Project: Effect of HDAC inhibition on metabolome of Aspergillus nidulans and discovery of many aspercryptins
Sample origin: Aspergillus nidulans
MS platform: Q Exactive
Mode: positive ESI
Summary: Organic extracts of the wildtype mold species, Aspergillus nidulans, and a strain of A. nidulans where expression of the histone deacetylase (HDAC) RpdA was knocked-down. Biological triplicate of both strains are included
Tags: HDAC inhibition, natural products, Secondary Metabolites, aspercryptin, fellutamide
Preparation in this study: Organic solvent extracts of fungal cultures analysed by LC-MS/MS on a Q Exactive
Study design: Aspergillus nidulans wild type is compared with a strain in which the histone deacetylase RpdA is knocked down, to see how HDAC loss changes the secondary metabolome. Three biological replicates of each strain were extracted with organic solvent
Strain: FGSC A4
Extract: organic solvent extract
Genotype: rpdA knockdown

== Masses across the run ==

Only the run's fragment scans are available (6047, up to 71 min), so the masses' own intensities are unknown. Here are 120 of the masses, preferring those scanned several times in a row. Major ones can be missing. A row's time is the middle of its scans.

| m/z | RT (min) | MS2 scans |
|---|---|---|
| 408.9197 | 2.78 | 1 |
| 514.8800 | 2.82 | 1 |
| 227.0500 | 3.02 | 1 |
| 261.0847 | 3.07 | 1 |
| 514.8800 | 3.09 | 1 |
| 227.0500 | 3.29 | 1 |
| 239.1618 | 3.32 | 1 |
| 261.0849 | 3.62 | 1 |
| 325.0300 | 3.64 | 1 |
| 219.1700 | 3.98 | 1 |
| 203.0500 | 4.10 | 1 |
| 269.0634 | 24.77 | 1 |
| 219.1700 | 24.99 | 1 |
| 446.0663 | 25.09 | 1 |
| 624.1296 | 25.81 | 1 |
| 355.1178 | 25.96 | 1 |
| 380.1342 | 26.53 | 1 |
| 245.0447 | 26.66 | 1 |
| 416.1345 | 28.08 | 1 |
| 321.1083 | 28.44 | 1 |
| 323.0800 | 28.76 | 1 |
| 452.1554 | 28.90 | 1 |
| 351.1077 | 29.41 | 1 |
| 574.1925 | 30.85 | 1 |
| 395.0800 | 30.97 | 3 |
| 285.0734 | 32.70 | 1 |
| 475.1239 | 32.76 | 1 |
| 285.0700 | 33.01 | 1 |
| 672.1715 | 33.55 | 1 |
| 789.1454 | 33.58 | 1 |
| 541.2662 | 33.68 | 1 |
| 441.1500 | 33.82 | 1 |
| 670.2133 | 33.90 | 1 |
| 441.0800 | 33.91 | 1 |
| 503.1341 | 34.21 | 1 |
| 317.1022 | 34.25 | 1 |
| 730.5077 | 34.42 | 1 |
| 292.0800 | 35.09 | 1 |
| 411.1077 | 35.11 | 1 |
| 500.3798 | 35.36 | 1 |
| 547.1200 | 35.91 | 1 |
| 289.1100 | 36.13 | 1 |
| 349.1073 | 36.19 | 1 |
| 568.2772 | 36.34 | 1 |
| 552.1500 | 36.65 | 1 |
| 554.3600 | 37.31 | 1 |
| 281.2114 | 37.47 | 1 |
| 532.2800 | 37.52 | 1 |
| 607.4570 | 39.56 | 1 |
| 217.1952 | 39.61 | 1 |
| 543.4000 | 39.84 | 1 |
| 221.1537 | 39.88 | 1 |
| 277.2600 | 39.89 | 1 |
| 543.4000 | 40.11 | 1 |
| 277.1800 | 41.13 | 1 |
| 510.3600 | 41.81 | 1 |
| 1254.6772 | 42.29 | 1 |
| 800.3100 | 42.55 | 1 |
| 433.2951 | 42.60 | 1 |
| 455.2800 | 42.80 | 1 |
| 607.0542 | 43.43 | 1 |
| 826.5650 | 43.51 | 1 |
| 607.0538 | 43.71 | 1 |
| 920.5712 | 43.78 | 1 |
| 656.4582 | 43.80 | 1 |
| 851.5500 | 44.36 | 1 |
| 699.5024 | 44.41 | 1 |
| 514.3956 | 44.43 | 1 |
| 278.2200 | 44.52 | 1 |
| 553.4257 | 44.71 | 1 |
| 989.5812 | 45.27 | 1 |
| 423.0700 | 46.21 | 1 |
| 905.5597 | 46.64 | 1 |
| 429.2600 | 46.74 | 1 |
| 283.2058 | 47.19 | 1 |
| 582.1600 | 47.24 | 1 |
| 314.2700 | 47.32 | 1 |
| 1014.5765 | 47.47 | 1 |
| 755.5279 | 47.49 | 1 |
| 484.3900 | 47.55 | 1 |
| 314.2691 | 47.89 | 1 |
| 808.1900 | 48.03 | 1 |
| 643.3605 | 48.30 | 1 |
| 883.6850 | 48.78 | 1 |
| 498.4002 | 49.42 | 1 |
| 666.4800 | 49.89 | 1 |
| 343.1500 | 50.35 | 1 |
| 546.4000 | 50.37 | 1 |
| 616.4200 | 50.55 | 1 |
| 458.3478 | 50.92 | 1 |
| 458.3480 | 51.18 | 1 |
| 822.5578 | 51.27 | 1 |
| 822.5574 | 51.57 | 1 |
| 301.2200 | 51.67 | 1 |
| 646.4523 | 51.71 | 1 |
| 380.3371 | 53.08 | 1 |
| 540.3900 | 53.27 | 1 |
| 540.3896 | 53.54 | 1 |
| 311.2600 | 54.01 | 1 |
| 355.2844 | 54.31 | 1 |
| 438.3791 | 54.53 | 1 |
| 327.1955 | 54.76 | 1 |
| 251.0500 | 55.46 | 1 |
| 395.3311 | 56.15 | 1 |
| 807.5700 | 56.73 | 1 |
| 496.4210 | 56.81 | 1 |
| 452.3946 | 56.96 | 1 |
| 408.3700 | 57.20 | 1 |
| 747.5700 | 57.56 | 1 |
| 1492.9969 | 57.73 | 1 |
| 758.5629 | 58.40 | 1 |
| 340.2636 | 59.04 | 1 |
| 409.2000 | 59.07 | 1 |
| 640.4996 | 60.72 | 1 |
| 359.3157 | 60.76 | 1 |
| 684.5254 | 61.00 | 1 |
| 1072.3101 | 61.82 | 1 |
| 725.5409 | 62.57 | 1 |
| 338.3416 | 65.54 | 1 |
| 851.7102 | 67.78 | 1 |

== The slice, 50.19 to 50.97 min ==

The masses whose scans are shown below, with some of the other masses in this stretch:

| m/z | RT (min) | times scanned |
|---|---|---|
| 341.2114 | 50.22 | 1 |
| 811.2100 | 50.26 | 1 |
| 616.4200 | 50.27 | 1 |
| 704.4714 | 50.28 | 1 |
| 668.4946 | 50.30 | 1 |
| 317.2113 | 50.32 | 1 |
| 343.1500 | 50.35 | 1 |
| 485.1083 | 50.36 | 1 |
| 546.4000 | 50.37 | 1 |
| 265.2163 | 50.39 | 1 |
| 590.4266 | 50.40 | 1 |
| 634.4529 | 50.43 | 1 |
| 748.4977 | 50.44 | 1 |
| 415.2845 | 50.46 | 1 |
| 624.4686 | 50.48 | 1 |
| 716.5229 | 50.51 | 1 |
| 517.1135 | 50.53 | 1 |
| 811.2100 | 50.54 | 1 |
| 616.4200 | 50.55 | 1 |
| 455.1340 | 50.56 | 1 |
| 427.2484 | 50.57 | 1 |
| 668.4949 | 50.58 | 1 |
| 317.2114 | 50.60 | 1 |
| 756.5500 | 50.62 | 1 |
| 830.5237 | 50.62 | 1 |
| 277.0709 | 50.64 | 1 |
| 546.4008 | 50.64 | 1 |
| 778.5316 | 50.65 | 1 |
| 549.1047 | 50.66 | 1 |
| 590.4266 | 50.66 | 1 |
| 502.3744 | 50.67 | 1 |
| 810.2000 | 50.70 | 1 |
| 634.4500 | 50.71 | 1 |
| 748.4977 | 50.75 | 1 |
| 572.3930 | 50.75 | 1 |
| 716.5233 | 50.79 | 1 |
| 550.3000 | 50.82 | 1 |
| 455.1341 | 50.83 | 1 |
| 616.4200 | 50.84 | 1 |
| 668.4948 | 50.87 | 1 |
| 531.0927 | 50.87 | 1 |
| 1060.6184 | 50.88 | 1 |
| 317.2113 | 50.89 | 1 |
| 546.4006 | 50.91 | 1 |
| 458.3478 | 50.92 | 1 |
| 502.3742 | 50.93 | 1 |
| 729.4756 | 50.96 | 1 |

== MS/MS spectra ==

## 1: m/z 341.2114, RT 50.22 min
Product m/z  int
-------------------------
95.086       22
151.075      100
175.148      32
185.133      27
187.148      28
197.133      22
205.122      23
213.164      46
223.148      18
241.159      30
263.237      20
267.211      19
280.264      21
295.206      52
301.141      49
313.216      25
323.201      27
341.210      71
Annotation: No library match. No formula scored well. Neutral losses: H2O to 323.201, CH2O2 to 295.206, C2H2O3 to 267.211. Low-mass fragments fit 95.086 C7H11+.

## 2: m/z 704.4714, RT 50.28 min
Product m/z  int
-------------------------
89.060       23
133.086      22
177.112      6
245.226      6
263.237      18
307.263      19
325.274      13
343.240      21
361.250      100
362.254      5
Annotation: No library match. Tentative formulas, best first: C33H71NO12P+ 0.27. Low-mass fragments fit 133.086 C6H13O3+, 89.060 C4H9O2+.

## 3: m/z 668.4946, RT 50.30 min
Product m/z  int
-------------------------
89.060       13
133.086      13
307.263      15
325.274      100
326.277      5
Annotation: C34H70NO11+; most likely C34H66O11 as [M+NH4]+. No structure assigned. Confidence 0.91.
Annotated peaks: m/z 89.060 C4H9O2+ | m/z 133.086 C6H13O3+ | m/z 307.263 C20H35O2+ | m/z 325.274 C20H37O3+

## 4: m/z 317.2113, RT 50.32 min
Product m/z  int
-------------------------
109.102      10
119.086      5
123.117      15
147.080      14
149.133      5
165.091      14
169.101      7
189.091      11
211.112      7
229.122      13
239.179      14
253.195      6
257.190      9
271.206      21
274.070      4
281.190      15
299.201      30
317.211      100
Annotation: Composition C20H29O3+; not identified further. Confidence 1.00.
Annotated peaks: m/z 109.102 C8H13+ | m/z 119.086 C9H11+ loss of C11H18O3 | m/z 123.117 C9H15+ loss of C11H14O3 | m/z 147.080 C10H11O+ loss of C10H18O2 | m/z 149.133 C11H17+ loss of C9H12O3 | m/z 165.091 C10H13O2+ loss of C10H16O | m/z 169.101 C13H13+ loss of C7H16O3 | m/z 189.091 C12H13O2+ loss of C8H16O | m/z 229.122 C15H17O2+ loss of C5H12O | m/z 239.179 C18H23+ loss of C2H6O3 | m/z 253.195 C19H25+ loss of CH2O2 + H2O | m/z 257.190 C18H25O+ loss of C2H4O2 | m/z 271.206 C19H27O+ loss of CH2O2 | m/z 281.190 C20H25O+ loss of 2 H2O | m/z 299.201 C20H27O2+ loss of H2O | m/z 317.211 C20H29O3+ (precursor)

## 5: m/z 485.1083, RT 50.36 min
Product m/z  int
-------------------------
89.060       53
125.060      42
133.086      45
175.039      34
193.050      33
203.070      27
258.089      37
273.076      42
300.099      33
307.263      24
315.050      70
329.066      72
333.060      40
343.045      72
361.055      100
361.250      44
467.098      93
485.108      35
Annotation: C24H21O11+; most likely C24H20O11 as [M+H]+. No structure assigned. Confidence 0.95.
Annotated peaks: m/z 89.060 C4H9O2+ | m/z 125.060 C7H9O2+ | m/z 175.039 C10H7O3+ | m/z 193.050 C10H9O4+ | m/z 203.070 C12H11O3+ | m/z 258.089 C15H14O4+• | m/z 273.076 C15H13O5+ | m/z 300.099 C17H16O5+• | m/z 329.066 C17H13O7+ loss of C7H8O4 | m/z 333.060 C16H13O8+ loss of C8H8O3 | m/z 343.045 C17H11O8+ loss of C7H10O3 | m/z 467.098 C24H19O10+ loss of H2O | m/z 485.108 C24H21O11+ (precursor)

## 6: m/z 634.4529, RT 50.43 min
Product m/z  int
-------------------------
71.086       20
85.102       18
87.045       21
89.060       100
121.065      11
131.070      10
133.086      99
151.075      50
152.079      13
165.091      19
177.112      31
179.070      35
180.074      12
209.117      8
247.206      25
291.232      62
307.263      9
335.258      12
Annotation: C33H60O10, [M+NH4]+: Nonoxynol-9 or an isomer (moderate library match). CCCCCCCCCc1ccc(OCCOCCOCCOCCOCCOCCOCCOCCOCCO)cc1. Class: Phenol ethers.
Annotated peaks: m/z 71.086 C5H11+ | m/z 85.102 C6H13+ | m/z 87.045 C4H7O2+ | m/z 89.060 C4H9O2+ | m/z 121.065 C8H9O+ | m/z 131.070 C6H11O3+ | m/z 133.086 C6H13O3+ | m/z 165.091 C10H13O2+ | m/z 177.112 C8H17O4+ | m/z 209.117 C12H17O3+ | m/z 247.206 C17H27O+ | m/z 291.232 C19H31O2+ | m/z 335.258 C21H35O3+

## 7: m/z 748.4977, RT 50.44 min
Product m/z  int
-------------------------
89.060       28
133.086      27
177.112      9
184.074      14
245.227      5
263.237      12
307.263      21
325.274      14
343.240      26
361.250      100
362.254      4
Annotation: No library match. No formula scored well. Low-mass fragments fit 133.086 C6H13O3+, 89.060 C4H9O2+.

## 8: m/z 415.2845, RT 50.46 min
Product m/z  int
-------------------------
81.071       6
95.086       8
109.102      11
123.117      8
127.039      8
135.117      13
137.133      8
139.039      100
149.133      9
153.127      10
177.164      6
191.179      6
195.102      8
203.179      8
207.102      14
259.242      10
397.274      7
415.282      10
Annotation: Composition C26H39O4+; not identified further. Confidence 1.00.
Annotated peaks: m/z 81.071 C6H9+ | m/z 95.086 C7H11+ | m/z 109.102 C8H13+ | m/z 123.117 C9H15+ | m/z 127.039 C6H7O3+ | m/z 135.117 C10H15+ | m/z 137.133 C10H17+ | m/z 139.039 C7H7O3+ | m/z 149.133 C11H17+ | m/z 153.127 C10H17O+ | m/z 177.164 C13H21+ | m/z 191.179 C14H23+ | m/z 195.102 C11H15O3+ | m/z 203.179 C15H23+ | m/z 207.102 C12H15O3+ | m/z 259.242 C19H31+ loss of C7H8O4 | m/z 397.274 C26H37O3+ loss of H2O | m/z 415.282 C26H39O4+ (precursor)

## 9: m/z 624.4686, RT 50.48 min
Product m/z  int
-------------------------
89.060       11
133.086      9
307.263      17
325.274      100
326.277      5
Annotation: C32H66NO10+; most likely C32H62O10 as [M+NH4]+. No structure assigned. Confidence 0.93.
Annotated peaks: m/z 89.060 C4H9O2+ | m/z 133.086 C6H13O3+ | m/z 307.263 C20H35O2+ | m/z 325.274 C20H37O3+

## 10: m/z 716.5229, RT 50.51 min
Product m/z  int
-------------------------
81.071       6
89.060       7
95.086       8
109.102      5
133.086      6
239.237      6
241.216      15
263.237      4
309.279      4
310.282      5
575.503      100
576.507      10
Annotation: Fragments are those of a phosphatidylethanolamine. Mass fits PE 34:2, C39H74NO8P, as [M+H]+.
Annotated peaks: m/z 81.071 C6H9+ | m/z 95.086 C7H11+ | m/z 109.102 C8H13+ | m/z 239.237 C16H31O+ | m/z 241.216 C15H29O2+ | m/z 263.237 C18H31O+ | m/z 309.279 C20H37O2+ | m/z 575.503 C37H67O4+ loss of C2H8NO4P

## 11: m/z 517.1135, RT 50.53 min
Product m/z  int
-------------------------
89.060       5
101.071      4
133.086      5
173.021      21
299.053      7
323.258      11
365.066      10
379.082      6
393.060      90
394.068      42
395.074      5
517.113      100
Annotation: C28H21O10+; most likely C28H20O10 as [M+H]+. No structure assigned.

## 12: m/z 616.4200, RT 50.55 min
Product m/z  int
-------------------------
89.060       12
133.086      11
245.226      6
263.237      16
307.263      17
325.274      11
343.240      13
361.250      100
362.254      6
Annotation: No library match. No formula scored well. Low-mass fragments fit 133.086 C6H13O3+, 89.060 C4H9O2+.

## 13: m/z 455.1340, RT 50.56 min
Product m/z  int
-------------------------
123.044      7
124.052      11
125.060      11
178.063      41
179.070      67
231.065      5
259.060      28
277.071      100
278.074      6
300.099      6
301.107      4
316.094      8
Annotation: Composition C24H23O9+; not identified further. Confidence 0.95.
Annotated peaks: m/z 123.044 C7H7O2+ | m/z 124.052 C7H8O2+• | m/z 125.060 C7H9O2+ | m/z 178.063 C10H10O3+• | m/z 179.070 C10H11O3+ | m/z 231.065 C13H11O4+ | m/z 259.060 C14H11O5+ loss of C10H12O4 | m/z 277.071 C14H13O6+ loss of C10H10O3 | m/z 301.107 C17H17O5+ loss of C7H6O4

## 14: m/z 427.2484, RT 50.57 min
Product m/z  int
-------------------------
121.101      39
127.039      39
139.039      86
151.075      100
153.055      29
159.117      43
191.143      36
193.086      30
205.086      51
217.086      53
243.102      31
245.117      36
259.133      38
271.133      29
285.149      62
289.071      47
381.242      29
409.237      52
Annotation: Composition C26H35O5+; not identified further. Confidence 0.99.
Annotated peaks: m/z 121.101 C9H13+ | m/z 127.039 C6H7O3+ | m/z 139.039 C7H7O3+ | m/z 151.075 C9H11O2+ | m/z 153.055 C8H9O3+ | m/z 159.117 C12H15+ | m/z 191.143 C13H19O+ | m/z 193.086 C11H13O3+ | m/z 205.086 C12H13O3+ | m/z 217.086 C13H13O3+ | m/z 243.102 C15H15O3+ loss of C11H20O2 | m/z 245.117 C15H17O3+ loss of C11H18O2 | m/z 259.133 C16H19O3+ loss of C10H16O2 | m/z 271.133 C17H19O3+ loss of C9H16O2 | m/z 285.149 C18H21O3+ loss of C8H14O2 | m/z 409.237 C26H33O4+ loss of H2O

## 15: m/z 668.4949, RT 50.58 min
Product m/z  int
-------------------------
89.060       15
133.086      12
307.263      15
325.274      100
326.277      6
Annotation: C34H70NO11+; most likely C34H66O11 as [M+NH4]+. No structure assigned. Confidence 0.91.
Annotated peaks: m/z 89.060 C4H9O2+ | m/z 133.086 C6H13O3+ | m/z 307.263 C20H35O2+ | m/z 325.274 C20H37O3+

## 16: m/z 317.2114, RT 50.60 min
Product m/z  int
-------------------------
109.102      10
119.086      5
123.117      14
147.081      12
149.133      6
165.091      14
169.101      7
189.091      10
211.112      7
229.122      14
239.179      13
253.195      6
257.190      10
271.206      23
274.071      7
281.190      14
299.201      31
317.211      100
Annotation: Composition C20H29O3+; not identified further. Confidence 1.00.
Annotated peaks: m/z 109.102 C8H13+ | m/z 119.086 C9H11+ loss of C11H18O3 | m/z 123.117 C9H15+ loss of C11H14O3 | m/z 147.081 C10H11O+ loss of C10H18O2 | m/z 149.133 C11H17+ loss of C9H12O3 | m/z 165.091 C10H13O2+ loss of C10H16O | m/z 169.101 C13H13+ loss of C7H16O3 | m/z 189.091 C12H13O2+ loss of C8H16O | m/z 229.122 C15H17O2+ loss of C5H12O | m/z 239.179 C18H23+ loss of C2H6O3 | m/z 253.195 C19H25+ loss of CH2O2 + H2O | m/z 257.190 C18H25O+ loss of C2H4O2 | m/z 271.206 C19H27O+ loss of CH2O2 | m/z 281.190 C20H25O+ loss of 2 H2O | m/z 299.201 C20H27O2+ loss of H2O | m/z 317.211 C20H29O3+ (precursor)

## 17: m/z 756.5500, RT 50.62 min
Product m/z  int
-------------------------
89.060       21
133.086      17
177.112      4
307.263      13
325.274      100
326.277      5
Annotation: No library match. No formula scored well. Low-mass fragments fit 133.086 C6H13O3+, 89.060 C4H9O2+.

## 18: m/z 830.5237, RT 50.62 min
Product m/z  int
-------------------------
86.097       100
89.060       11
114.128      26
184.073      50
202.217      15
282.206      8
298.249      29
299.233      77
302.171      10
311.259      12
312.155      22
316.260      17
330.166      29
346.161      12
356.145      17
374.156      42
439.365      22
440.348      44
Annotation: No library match. No formula scored well. Low-mass fragments fit 114.128 C7H16N+, 89.060 C4H9O2+, 86.097 C5H12N+.

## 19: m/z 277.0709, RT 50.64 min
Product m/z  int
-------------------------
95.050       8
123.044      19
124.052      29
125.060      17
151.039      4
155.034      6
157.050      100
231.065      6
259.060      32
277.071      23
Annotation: Formula only (level 4): C14H12O6, [M+H]+.
Annotated peaks: m/z 95.050 C6H7O+ loss of C8H6O5 | m/z 123.044 C7H7O2+ loss of C7H6O4 | m/z 124.052 C7H8O2+• | m/z 125.060 C7H9O2+ loss of C7H4O4 | m/z 151.039 C8H7O3+ loss of C6H6O3 | m/z 155.034 C7H7O4+ loss of C7H6O2 | m/z 157.050 C7H9O4+ loss of C7H4O2 | m/z 231.065 C13H11O4+ loss of CH2O2 | m/z 259.060 C14H11O5+ loss of H2O | m/z 277.071 C14H13O6+ (precursor)

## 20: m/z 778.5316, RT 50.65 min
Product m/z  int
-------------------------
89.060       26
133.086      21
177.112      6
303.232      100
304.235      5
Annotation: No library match. No formula scored well. Low-mass fragments fit 133.086 C6H13O3+, 89.060 C4H9O2+.

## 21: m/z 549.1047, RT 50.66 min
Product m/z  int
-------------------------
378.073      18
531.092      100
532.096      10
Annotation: C28H21O12+; most likely C28H20O12 as [M+H]+. No structure assigned. Confidence 0.91.
Annotated peaks: m/z 378.073 C21H14O7+• | m/z 531.092 C28H19O11+ loss of H2O

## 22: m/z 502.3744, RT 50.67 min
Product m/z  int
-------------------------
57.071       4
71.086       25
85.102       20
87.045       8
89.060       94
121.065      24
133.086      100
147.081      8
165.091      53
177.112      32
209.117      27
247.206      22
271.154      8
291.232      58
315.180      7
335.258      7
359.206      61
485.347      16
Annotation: Composition C27H52NO7+; not identified further. Confidence 1.00. Class: Benzene and substituted derivatives.
Annotated peaks: m/z 57.071 C4H9+ | m/z 71.086 C5H11+ | m/z 85.102 C6H13+ | m/z 87.045 C4H7O2+ | m/z 121.065 C8H9O+ | m/z 147.081 C10H11O+ | m/z 165.091 C10H13O2+ | m/z 209.117 C12H17O3+ | m/z 247.206 C17H27O+ | m/z 315.180 C16H27O6+ loss of C11H25NO | m/z 359.206 C18H31O7+ loss of C9H21N | m/z 485.347 C27H49O7+ loss of NH3

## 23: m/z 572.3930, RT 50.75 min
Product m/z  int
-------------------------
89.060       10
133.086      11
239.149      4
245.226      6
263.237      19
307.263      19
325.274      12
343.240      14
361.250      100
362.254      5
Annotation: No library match. No formula scored well. Low-mass fragments fit 133.086 C6H13O3+, 89.060 C4H9O2+.

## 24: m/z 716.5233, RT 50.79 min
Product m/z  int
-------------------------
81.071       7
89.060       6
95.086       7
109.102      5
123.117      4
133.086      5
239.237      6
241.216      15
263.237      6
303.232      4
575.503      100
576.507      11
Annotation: [M+H]+ of PE 34:2, C39H74NO8P (rule-based lipid annotation).
Annotated peaks: m/z 81.071 C6H9+ | m/z 95.086 C7H11+ | m/z 109.102 C8H13+ | m/z 123.117 C9H15+ | m/z 239.237 C16H31O+ | m/z 241.216 C15H29O2+ | m/z 263.237 C18H31O+ | m/z 303.232 C20H31O2+ | m/z 575.503 C37H67O4+ loss of C2H8NO4P

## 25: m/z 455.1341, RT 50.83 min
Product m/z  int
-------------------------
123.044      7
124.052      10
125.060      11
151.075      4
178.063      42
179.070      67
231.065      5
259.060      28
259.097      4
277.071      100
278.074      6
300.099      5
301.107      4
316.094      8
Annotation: Composition C24H23O9+; not identified further. Confidence 0.95.
Annotated peaks: m/z 123.044 C7H7O2+ | m/z 124.052 C7H8O2+• | m/z 125.060 C7H9O2+ | m/z 151.075 C9H11O2+ | m/z 178.063 C10H10O3+• | m/z 179.070 C10H11O3+ | m/z 231.065 C13H11O4+ | m/z 259.060 C14H11O5+ loss of C10H12O4 | m/z 259.097 C15H15O4+ loss of C9H8O5 | m/z 277.071 C14H13O6+ loss of C10H10O3

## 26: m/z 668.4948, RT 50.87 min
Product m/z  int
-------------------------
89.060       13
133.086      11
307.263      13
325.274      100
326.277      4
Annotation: C34H70NO11+; most likely C34H66O11 as [M+NH4]+. No structure assigned. Confidence 0.91.
Annotated peaks: m/z 89.060 C4H9O2+ | m/z 133.086 C6H13O3+ | m/z 307.263 C20H35O2+ | m/z 325.274 C20H37O3+

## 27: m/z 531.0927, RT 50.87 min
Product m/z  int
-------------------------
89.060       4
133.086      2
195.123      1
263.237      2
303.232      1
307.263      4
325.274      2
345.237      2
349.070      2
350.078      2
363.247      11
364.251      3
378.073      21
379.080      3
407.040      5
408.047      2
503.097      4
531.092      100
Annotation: C28H19O11+; most likely C28H18O11 as [M+H]+. No structure assigned.

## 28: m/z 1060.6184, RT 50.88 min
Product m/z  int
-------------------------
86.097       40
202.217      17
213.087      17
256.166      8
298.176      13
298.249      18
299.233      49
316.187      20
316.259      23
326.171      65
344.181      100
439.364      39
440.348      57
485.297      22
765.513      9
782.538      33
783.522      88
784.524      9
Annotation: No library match. No formula scored well. Low-mass fragments fit 86.097 C5H12N+.

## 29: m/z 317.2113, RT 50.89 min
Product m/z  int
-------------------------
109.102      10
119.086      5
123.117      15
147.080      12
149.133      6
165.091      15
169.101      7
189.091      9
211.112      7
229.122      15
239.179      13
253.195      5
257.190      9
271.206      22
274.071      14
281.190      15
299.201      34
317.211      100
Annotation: Composition C20H29O3+; not identified further. Confidence 1.00.
Annotated peaks: m/z 109.102 C8H13+ | m/z 119.086 C9H11+ loss of C11H18O3 | m/z 123.117 C9H15+ loss of C11H14O3 | m/z 147.080 C10H11O+ loss of C10H18O2 | m/z 149.133 C11H17+ loss of C9H12O3 | m/z 165.091 C10H13O2+ loss of C10H16O | m/z 169.101 C13H13+ loss of C7H16O3 | m/z 189.091 C12H13O2+ loss of C8H16O | m/z 229.122 C15H17O2+ loss of C5H12O | m/z 239.179 C18H23+ loss of C2H6O3 | m/z 253.195 C19H25+ loss of CH2O2 + H2O | m/z 257.190 C18H25O+ loss of C2H4O2 | m/z 271.206 C19H27O+ loss of CH2O2 | m/z 281.190 C20H25O+ loss of 2 H2O | m/z 299.201 C20H27O2+ loss of H2O | m/z 317.211 C20H29O3+ (precursor)

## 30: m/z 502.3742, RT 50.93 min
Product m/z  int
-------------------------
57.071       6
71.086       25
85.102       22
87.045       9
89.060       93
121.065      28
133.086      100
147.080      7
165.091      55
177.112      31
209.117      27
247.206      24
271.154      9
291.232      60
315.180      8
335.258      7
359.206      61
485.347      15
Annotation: Composition C27H52NO7+; not identified further. Confidence 1.00. Class: Benzene and substituted derivatives.
Annotated peaks: m/z 57.071 C4H9+ | m/z 71.086 C5H11+ | m/z 85.102 C6H13+ | m/z 87.045 C4H7O2+ | m/z 121.065 C8H9O+ | m/z 147.080 C10H11O+ | m/z 165.091 C10H13O2+ | m/z 209.117 C12H17O3+ | m/z 247.206 C17H27O+ | m/z 315.180 C16H27O6+ loss of C11H25NO | m/z 485.347 C27H49O7+ loss of NH3

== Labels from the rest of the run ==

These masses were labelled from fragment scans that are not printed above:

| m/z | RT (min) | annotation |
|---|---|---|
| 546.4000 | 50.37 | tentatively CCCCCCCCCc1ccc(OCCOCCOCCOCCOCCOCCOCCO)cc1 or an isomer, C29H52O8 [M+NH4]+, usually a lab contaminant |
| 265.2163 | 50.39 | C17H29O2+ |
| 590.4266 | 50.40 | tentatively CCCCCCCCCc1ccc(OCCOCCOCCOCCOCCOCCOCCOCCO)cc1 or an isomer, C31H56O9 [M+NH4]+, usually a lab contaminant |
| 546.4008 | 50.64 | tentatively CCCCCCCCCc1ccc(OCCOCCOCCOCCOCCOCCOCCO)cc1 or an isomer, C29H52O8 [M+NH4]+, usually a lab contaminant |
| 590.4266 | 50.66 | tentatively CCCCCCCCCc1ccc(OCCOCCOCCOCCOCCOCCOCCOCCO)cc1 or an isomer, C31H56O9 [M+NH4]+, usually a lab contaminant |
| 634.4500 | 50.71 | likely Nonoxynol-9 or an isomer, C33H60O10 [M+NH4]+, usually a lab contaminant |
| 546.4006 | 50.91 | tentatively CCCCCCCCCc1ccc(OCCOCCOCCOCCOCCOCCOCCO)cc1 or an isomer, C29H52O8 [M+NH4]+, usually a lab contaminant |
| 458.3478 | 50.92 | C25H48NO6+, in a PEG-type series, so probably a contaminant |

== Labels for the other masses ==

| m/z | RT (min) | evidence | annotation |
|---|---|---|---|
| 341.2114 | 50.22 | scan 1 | unassigned |
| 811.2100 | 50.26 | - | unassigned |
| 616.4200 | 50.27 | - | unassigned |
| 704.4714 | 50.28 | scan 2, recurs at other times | unassigned (perhaps background, or a peak's tail) |
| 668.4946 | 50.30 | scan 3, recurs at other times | probably C34H66O11 [M+NH4]+ (perhaps background, or a peak's tail) |
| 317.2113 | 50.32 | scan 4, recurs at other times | C20H29O3+ (perhaps background, or a peak's tail) |
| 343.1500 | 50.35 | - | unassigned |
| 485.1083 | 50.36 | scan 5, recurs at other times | probably C24H20O11 [M+H]+ (perhaps background, or a peak's tail) |
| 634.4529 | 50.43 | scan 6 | tentatively Nonoxynol-9 or an isomer, C33H60O10 [M+NH4]+, usually a lab contaminant |
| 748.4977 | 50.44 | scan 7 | unassigned |
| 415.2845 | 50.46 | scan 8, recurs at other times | C26H39O4+ (perhaps background, or a peak's tail) |
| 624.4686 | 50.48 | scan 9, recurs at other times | probably C32H62O10 [M+NH4]+ (perhaps background, or a peak's tail) |
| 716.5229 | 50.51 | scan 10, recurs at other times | PE 34:2, C39H74NO8P [M+H]+ (perhaps background, or a peak's tail) |
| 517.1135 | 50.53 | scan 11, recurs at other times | probably C28H20O10 [M+H]+ (perhaps background, or a peak's tail) |
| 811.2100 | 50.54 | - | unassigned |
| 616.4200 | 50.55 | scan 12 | unassigned |
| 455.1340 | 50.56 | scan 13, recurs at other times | C24H23O9+ (perhaps background, or a peak's tail) |
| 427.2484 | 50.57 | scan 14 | C26H35O5+ |
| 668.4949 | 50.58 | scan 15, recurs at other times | probably C34H66O11 [M+NH4]+ (perhaps background, or a peak's tail) |
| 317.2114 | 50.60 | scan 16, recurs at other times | C20H29O3+ (perhaps background, or a peak's tail) |
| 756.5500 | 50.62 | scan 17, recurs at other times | unassigned (perhaps background, or a peak's tail) |
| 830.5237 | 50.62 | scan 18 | unassigned |
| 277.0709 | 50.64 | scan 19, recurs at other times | probably C14H12O6 [M+H]+ (perhaps background, or a peak's tail) |
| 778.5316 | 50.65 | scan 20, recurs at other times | unassigned (perhaps background, or a peak's tail) |
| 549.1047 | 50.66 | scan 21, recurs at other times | probably C28H20O12 [M+H]+ (perhaps background, or a peak's tail) |
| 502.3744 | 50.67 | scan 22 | C27H52NO7+, in a PEG-type series, so probably a contaminant |
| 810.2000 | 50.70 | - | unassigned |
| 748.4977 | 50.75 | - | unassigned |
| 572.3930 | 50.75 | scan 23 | unassigned |
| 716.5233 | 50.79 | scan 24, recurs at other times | PE 34:2, C39H74NO8P [M+H]+ (perhaps background, or a peak's tail) |
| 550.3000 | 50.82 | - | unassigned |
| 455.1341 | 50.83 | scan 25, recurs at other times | C24H23O9+ (perhaps background, or a peak's tail) |
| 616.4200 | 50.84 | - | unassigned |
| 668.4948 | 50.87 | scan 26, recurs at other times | probably C34H66O11 [M+NH4]+ (perhaps background, or a peak's tail) |
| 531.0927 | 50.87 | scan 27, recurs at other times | probably C28H18O11 [M+H]+ (perhaps background, or a peak's tail) |
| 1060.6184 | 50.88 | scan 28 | unassigned |
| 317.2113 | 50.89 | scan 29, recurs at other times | C20H29O3+ (perhaps background, or a peak's tail) |
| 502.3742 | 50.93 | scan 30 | C27H52NO7+, in a PEG-type series, so probably a contaminant |
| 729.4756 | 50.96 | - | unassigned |